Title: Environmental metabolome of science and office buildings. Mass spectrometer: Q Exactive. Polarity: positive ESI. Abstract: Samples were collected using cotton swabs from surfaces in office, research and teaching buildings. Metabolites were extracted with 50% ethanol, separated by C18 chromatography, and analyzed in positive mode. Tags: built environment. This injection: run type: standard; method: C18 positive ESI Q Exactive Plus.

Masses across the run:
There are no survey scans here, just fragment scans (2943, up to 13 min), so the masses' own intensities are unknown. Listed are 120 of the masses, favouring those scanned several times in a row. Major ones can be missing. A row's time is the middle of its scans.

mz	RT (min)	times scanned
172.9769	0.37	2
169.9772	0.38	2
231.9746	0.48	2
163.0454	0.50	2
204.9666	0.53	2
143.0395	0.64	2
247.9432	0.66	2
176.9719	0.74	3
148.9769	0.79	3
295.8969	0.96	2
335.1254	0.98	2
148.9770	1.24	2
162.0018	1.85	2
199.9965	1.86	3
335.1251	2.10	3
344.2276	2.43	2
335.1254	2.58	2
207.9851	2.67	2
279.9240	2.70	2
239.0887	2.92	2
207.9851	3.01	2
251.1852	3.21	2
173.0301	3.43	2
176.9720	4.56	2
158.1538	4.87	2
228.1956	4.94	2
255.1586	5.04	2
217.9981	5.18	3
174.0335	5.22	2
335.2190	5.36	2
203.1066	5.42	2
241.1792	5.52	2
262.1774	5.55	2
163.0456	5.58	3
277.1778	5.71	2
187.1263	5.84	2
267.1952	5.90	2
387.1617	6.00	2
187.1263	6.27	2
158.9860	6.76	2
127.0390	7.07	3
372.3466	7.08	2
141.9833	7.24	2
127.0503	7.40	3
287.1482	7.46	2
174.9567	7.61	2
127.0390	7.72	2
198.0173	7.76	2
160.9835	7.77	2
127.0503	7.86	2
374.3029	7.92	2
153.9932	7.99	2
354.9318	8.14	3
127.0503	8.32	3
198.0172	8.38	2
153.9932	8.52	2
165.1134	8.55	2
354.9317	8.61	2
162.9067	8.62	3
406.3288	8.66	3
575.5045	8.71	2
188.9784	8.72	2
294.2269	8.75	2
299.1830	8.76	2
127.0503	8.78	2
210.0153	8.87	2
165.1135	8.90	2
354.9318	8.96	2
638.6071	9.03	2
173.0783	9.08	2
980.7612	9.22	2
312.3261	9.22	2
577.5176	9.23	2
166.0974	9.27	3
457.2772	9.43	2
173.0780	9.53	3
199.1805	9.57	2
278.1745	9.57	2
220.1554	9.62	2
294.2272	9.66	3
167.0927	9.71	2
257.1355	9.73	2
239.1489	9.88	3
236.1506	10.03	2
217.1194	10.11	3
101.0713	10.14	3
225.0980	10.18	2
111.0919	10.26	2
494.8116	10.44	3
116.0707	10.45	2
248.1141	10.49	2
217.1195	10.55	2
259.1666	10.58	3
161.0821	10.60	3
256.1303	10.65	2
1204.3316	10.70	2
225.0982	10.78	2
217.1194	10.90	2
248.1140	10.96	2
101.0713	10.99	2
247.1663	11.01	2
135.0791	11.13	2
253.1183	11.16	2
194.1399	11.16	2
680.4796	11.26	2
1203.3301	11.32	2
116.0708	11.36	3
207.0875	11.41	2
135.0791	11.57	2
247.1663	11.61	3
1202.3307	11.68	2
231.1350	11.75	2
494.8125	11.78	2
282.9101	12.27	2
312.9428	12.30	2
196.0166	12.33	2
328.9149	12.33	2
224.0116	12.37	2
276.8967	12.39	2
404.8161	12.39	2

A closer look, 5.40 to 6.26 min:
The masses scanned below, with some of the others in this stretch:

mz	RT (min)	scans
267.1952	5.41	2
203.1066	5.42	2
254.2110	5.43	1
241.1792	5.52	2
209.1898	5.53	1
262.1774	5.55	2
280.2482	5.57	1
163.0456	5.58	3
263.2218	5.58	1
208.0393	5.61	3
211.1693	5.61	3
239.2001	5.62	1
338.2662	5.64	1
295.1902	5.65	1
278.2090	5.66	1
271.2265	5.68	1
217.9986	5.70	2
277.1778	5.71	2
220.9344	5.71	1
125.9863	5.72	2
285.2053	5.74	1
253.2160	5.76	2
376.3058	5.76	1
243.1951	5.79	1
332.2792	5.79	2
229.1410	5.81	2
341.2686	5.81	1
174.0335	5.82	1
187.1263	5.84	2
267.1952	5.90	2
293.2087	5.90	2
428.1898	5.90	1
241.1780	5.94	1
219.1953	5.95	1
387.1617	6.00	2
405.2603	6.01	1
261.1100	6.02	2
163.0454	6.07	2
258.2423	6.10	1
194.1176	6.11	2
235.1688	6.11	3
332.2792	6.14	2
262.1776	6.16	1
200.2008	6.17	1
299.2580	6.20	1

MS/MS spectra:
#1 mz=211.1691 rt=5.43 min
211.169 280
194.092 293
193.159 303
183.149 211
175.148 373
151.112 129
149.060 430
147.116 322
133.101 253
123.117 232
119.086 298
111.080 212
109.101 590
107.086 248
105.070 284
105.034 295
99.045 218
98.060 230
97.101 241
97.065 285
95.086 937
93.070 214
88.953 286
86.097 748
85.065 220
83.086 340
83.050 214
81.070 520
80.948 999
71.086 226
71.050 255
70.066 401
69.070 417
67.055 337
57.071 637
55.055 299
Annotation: Losses from the precursor: H2O to 193.159, 2 H2O to 175.148. Small ions: 151.112 C10H15O+, 123.117 C9H15+, 111.080 C7H11O+, 109.101 C8H13+, 107.086 C8H11+, 99.045 C5H7O2+, 97.101 C7H13+, 97.065 C6H9O+, 95.086 C7H11+, 93.070 C7H9+, 85.065 C5H9O+, 83.086 C6H11+, 83.050 C5H7O+, 81.070 C6H9+, 71.086 C5H11+, 71.050 C4H7O+, 69.070 C5H9+, 57.071 C4H9+, 55.055 C4H7+. No formula scored well. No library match.

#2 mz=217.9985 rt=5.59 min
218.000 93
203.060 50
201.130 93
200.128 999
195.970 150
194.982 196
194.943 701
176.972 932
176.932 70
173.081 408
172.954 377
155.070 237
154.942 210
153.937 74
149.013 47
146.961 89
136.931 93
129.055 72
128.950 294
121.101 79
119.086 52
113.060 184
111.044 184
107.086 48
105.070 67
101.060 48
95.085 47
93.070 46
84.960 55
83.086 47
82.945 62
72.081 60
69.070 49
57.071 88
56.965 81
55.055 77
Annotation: No formula scored well. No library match.

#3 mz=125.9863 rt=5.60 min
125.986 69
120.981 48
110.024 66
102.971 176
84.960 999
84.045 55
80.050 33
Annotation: Reads as calcium adduct ion (CaC3H4NO2+). (p = 0.65)

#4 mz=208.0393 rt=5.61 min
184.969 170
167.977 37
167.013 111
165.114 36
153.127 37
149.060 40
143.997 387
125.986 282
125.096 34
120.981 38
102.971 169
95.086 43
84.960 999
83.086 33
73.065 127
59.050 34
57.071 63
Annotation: Reads as calcium adduct ion (CaC7H10N3O2+). (p = 0.66)

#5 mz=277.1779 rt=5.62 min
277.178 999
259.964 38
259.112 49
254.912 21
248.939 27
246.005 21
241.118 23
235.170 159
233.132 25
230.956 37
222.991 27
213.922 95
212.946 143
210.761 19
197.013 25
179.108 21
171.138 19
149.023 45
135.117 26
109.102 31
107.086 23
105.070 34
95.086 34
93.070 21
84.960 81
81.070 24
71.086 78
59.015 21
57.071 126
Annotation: Best ion formula, uncertain: C15H26NaO3+.

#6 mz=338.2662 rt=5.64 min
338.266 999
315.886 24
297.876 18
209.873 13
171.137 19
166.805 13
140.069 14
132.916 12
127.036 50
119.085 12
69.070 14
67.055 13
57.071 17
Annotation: Best ion formula, uncertain: C18H37NNaO3+. This ion alone may not settle the call. (p = 0.59).
Annotated peaks: 57.071: C4H9+; 67.055: C5H7+; 69.070: C5H9+; 119.085: C9H11+; 127.036: C4H8NaO3+; 140.069: C5H11NNaO2+ (loss of C13H26O); 171.137: C10H19O2+ (loss of C8H18NNaO); 338.266: precursor

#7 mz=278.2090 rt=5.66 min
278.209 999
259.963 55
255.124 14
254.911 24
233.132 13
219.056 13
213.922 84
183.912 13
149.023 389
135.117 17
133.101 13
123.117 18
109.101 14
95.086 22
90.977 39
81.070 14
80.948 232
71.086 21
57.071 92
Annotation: Small ions: 95.086 C7H11+, 71.086 C5H11+. No formula scored well. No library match.

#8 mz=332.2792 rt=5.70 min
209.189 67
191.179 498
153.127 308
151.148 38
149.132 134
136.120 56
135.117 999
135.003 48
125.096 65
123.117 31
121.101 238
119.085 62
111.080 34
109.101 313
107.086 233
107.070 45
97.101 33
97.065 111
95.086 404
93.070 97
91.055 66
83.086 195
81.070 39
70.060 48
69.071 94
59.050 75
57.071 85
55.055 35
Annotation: Ion C18H38NO4+, likely [M+NH4]+ of C18H34O4; structure open. (p = 0.89).
Annotated peaks: 57.071: C4H9+; 59.050: C3H7O+; 69.071: C5H9+; 83.086: C6H11+; 91.055: C7H7+; 93.070: C7H9+; 95.086: C7H11+; 97.065: C6H9O+; 107.070: C4H11O3+; 107.086: C8H11+; 109.101: C8H13+; 119.085: C9H11+; 121.101: C9H13+; 125.096: C8H13O+; 135.117: C10H15+; 149.132: C11H17+; 153.127: C10H17O+
Chance of each structure for C18H34O4 [M+NH4]+: CC(C)CC(C)(C#CC(C)(CC(C)C)OCCO)OCCO, p=0.15; something else, p=0.85

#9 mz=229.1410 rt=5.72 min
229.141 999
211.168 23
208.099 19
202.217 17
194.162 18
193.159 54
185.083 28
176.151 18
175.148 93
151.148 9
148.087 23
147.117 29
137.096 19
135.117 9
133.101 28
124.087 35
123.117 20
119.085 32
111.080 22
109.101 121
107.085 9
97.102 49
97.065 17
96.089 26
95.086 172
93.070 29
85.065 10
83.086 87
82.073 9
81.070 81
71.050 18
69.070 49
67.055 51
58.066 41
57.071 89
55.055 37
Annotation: Best ion formula, uncertain: C10H22NaO4+. This spectrum alone may not be enough to confirm it. (p = 0.73).
Annotated peaks: 55.055: C4H7+; 57.071: C4H9+ (loss of C6H13NaO4); 67.055: C5H7+; 69.070: C5H9+; 71.050: C4H7O+; 81.070: C6H9+; 83.086: C6H11+; 85.065: C5H9O+; 93.070: C7H9+; 95.086: C7H11+; 97.065: C6H9O+; 97.102: C7H13+; 107.085: C8H11+; 109.101: C8H13+; 111.080: C7H11O+; 119.085: C9H11+; 123.117: C9H15+; 133.101: C10H13+; 135.117: C10H15+; 137.096: C9H13O+; 229.141: precursor

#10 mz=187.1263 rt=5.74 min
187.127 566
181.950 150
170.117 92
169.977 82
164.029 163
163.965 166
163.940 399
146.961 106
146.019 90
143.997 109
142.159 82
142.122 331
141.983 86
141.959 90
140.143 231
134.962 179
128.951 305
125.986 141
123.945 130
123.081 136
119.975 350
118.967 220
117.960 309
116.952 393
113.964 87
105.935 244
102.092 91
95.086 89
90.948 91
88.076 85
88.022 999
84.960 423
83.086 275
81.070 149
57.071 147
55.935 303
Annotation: Best ion formula, uncertain: C9H19N2S+. This spectrum alone may not be enough to confirm it.

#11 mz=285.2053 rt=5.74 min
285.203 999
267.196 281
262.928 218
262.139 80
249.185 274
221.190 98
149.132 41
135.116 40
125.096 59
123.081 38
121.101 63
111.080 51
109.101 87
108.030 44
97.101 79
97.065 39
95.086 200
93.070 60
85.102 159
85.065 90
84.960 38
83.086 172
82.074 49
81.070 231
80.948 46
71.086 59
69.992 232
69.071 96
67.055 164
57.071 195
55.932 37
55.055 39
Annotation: Losses from the precursor: H2O to 267.196, 2 H2O to 249.185, CH2O2 + H2O to 221.190. Small ions: 149.132 C11H17+, 125.096 C8H13O+, 123.081 C8H11O+, 121.101 C9H13+, 109.101 C8H13+, 97.101 C7H13+, 97.065 C6H9O+, 95.086 C7H11+, 93.070 C7H9+, 85.102 C6H13+, 85.065 C5H9O+, 83.086 C6H11+, 81.070 C6H9+, 71.086 C5H11+, 69.071 C5H9+, 67.055 C5H7+, 57.071 C4H9+. No formula scored well. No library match.

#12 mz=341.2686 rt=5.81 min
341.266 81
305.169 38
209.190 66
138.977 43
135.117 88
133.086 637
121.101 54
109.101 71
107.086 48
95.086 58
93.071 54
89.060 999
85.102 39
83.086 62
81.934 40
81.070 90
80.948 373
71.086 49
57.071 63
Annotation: Ion C20H37O4+, likely [M+H]+ of C20H36O4; structure open. (p = 0.75).
Annotated peaks: 57.071: C4H9+; 71.086: C5H11+; 81.070: C6H9+; 83.086: C6H11+; 93.071: C7H9+; 95.086: C7H11+; 107.086: C8H11+; 109.101: C8H13+; 121.101: C9H13+; 135.117: C10H15+; 209.190: C14H25O+ (loss of C6H12O3); 341.266: precursor

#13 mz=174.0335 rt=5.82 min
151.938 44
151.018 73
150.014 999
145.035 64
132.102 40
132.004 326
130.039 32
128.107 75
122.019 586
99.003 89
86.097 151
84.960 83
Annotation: No formula scored well. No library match.

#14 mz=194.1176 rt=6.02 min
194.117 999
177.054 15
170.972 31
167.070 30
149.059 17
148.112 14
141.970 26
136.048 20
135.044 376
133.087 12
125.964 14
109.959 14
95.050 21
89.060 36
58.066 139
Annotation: Ion formula C11H16NO2+; adduct and structure open. (p = 1.00).
Annotated peaks: 58.066: C3H8N+ (loss of C8H8O2); 95.050: C6H7O+ (loss of C5H9NO); 135.044: C8H7O2+ (loss of C3H9N); 149.059: C9H9O2+ (loss of C2H7N); 194.117: precursor
Chance of each structure for C11H16NO2 [M]+: (4-carboxyphenyl)methyl-trimethylazanium, C[N+](C)(C)Cc1ccc(C(=O)O)cc1, p=0.15; something else, p=0.85

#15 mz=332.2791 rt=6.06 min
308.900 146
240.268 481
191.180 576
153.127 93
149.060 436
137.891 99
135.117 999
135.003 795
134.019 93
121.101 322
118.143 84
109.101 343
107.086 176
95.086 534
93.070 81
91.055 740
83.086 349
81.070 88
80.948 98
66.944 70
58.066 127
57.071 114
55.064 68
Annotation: Ion formula C18H38NO4+; adduct and structure open. (p = 0.94).
Annotated peaks: 57.071: C4H9+; 81.070: C6H9+; 83.086: C6H11+; 91.055: C7H7+; 93.070: C7H9+; 95.086: C7H11+; 107.086: C8H11+; 109.101: C8H13+; 121.101: C9H13+; 135.117: C10H15+; 153.127: C10H17O+; 240.268: C16H34N+ (loss of C2H4O4)

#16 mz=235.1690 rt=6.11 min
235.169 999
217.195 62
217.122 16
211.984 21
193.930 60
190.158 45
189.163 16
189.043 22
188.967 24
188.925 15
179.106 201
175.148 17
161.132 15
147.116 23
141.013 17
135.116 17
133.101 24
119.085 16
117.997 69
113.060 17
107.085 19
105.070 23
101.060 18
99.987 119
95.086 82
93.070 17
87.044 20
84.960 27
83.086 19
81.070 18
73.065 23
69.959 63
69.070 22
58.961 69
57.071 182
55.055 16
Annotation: Ion formula C15H23O2+; adduct and structure open. (p = 1.00).
Annotated peaks: 55.055: C4H7+ (loss of C11H16O2); 57.071: C4H9+ (loss of C11H14O2); 69.070: C5H9+ (loss of C10H14O2); 73.065: C4H9O+ (loss of C11H14O); 81.070: C6H9+ (loss of C9H14O2); 83.086: C6H11+ (loss of C9H12O2); 87.044: C4H7O2+ (loss of C11H16); 93.070: C7H9+ (loss of C8H14O2); 95.086: C7H11+ (loss of C8H12O2); 101.060: C5H9O2+ (loss of C10H14); 105.070: C8H9+ (loss of C7H14O2); 107.085: C8H11+ (loss of C7H12O2); 113.060: C6H9O2+ (loss of C9H14); 119.085: C9H11+ (loss of C6H12O2); 133.101: C10H13+ (loss of C5H10O2); 135.116: C10H15+ (loss of C5H8O2); 147.116: C11H15+ (loss of C4H8O2); 161.132: C12H17+ (loss of C3H6O2); 175.148: C13H19+ (loss of C2H4O2); 179.106: C11H15O2+ (loss of C4H8); 235.169: precursor

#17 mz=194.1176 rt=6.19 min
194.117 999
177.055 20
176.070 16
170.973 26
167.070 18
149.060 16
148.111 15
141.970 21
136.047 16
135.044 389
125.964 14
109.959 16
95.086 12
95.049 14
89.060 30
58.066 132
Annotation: Ion formula C11H16NO2+; adduct and structure open. (p = 1.00).
Annotated peaks: 58.066: C3H8N+ (loss of C8H8O2); 135.044: C8H7O2+ (loss of C3H9N); 149.060: C9H9O2+ (loss of C2H7N); 194.117: precursor
Chance of each structure for C11H16NO2 [M]+: (4-carboxyphenyl)methyl-trimethylazanium, C[N+](C)(C)Cc1ccc(C(=O)O)cc1, p=0.15; something else, p=0.85

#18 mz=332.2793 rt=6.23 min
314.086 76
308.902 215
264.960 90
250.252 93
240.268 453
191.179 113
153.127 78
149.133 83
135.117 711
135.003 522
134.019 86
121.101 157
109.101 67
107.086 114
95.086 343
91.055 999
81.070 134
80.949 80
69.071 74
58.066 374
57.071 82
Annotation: Ion formula C18H38NO4+; adduct and structure open. (p = 0.94).
Annotated peaks: 57.071: C4H9+; 69.071: C5H9+; 81.070: C6H9+; 91.055: C7H7+; 95.086: C7H11+; 107.086: C8H11+; 109.101: C8H13+; 121.101: C9H13+; 135.117: C10H15+; 149.133: C11H17+; 153.127: C10H17O+

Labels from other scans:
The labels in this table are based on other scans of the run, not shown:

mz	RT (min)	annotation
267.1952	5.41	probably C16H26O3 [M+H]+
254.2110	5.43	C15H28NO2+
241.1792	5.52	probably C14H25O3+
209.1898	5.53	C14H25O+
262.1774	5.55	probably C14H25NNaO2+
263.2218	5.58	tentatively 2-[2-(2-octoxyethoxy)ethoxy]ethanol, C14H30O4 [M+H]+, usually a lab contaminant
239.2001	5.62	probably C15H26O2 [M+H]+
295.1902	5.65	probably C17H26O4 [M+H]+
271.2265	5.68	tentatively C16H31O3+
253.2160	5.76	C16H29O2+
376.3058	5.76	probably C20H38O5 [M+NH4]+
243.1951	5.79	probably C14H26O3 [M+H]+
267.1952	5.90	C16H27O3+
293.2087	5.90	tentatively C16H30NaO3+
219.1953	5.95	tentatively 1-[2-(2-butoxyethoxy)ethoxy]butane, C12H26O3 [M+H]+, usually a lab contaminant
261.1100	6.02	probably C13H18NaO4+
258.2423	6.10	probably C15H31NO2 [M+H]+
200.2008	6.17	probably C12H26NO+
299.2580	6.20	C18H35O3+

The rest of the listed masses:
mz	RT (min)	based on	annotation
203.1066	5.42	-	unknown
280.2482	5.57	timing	probably [M+NH4]+ of the molecule that gives 263.2218 (tentatively 2-[2-(2-octoxyethoxy)ethoxy]ethanol), usually a lab contaminant
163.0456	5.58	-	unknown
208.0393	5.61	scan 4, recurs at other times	probably a calcium adduct ion (perhaps background, or a peak's tail)
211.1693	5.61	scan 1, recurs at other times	unknown (perhaps background, or a peak's tail)
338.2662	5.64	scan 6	tentatively C18H37NNaO3+
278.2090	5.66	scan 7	unknown
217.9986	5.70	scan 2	unknown
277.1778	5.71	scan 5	tentatively C15H26NaO3+
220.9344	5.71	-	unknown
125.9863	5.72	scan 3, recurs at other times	probably a calcium adduct ion (perhaps background, or a peak's tail)
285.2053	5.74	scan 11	unknown
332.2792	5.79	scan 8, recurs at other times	probably C18H34O4 [M+NH4]+ (perhaps background, or a peak's tail)
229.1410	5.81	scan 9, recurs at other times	tentatively C10H22NaO4+ (perhaps background, or a peak's tail)
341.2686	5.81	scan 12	probably C20H36O4 [M+H]+
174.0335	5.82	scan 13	unknown
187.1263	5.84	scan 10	tentatively C9H19N2S+
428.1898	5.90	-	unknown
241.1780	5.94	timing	probably [M+Na]+ of the molecule that gives 219.1953 (tentatively 1-[2-(2-butoxyethoxy)ethoxy]butane), usually a lab contaminant
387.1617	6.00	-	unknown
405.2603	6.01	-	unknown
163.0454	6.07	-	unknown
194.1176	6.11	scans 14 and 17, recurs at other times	C11H16NO2+ (perhaps background, or a peak's tail)
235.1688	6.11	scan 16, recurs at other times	C15H23O2+ (perhaps background, or a peak's tail)
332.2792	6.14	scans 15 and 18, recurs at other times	C18H38NO4+ (perhaps background, or a peak's tail)
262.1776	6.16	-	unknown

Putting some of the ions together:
- At 5.58 min, 2 masses probably come from one molecule, tentatively 2-[2-(2-octoxyethoxy)ethoxy]ethanol (C14H30O4), usually a lab contaminant: 263.2218 [M+H]+ and 280.2482 [M+NH4]+.
- At 5.95 min, 2 masses probably come from one molecule, tentatively 1-[2-(2-butoxyethoxy)ethoxy]butane (C12H26O3), usually a lab contaminant: 219.1953 [M+H]+ and 241.1780 [M+Na]+.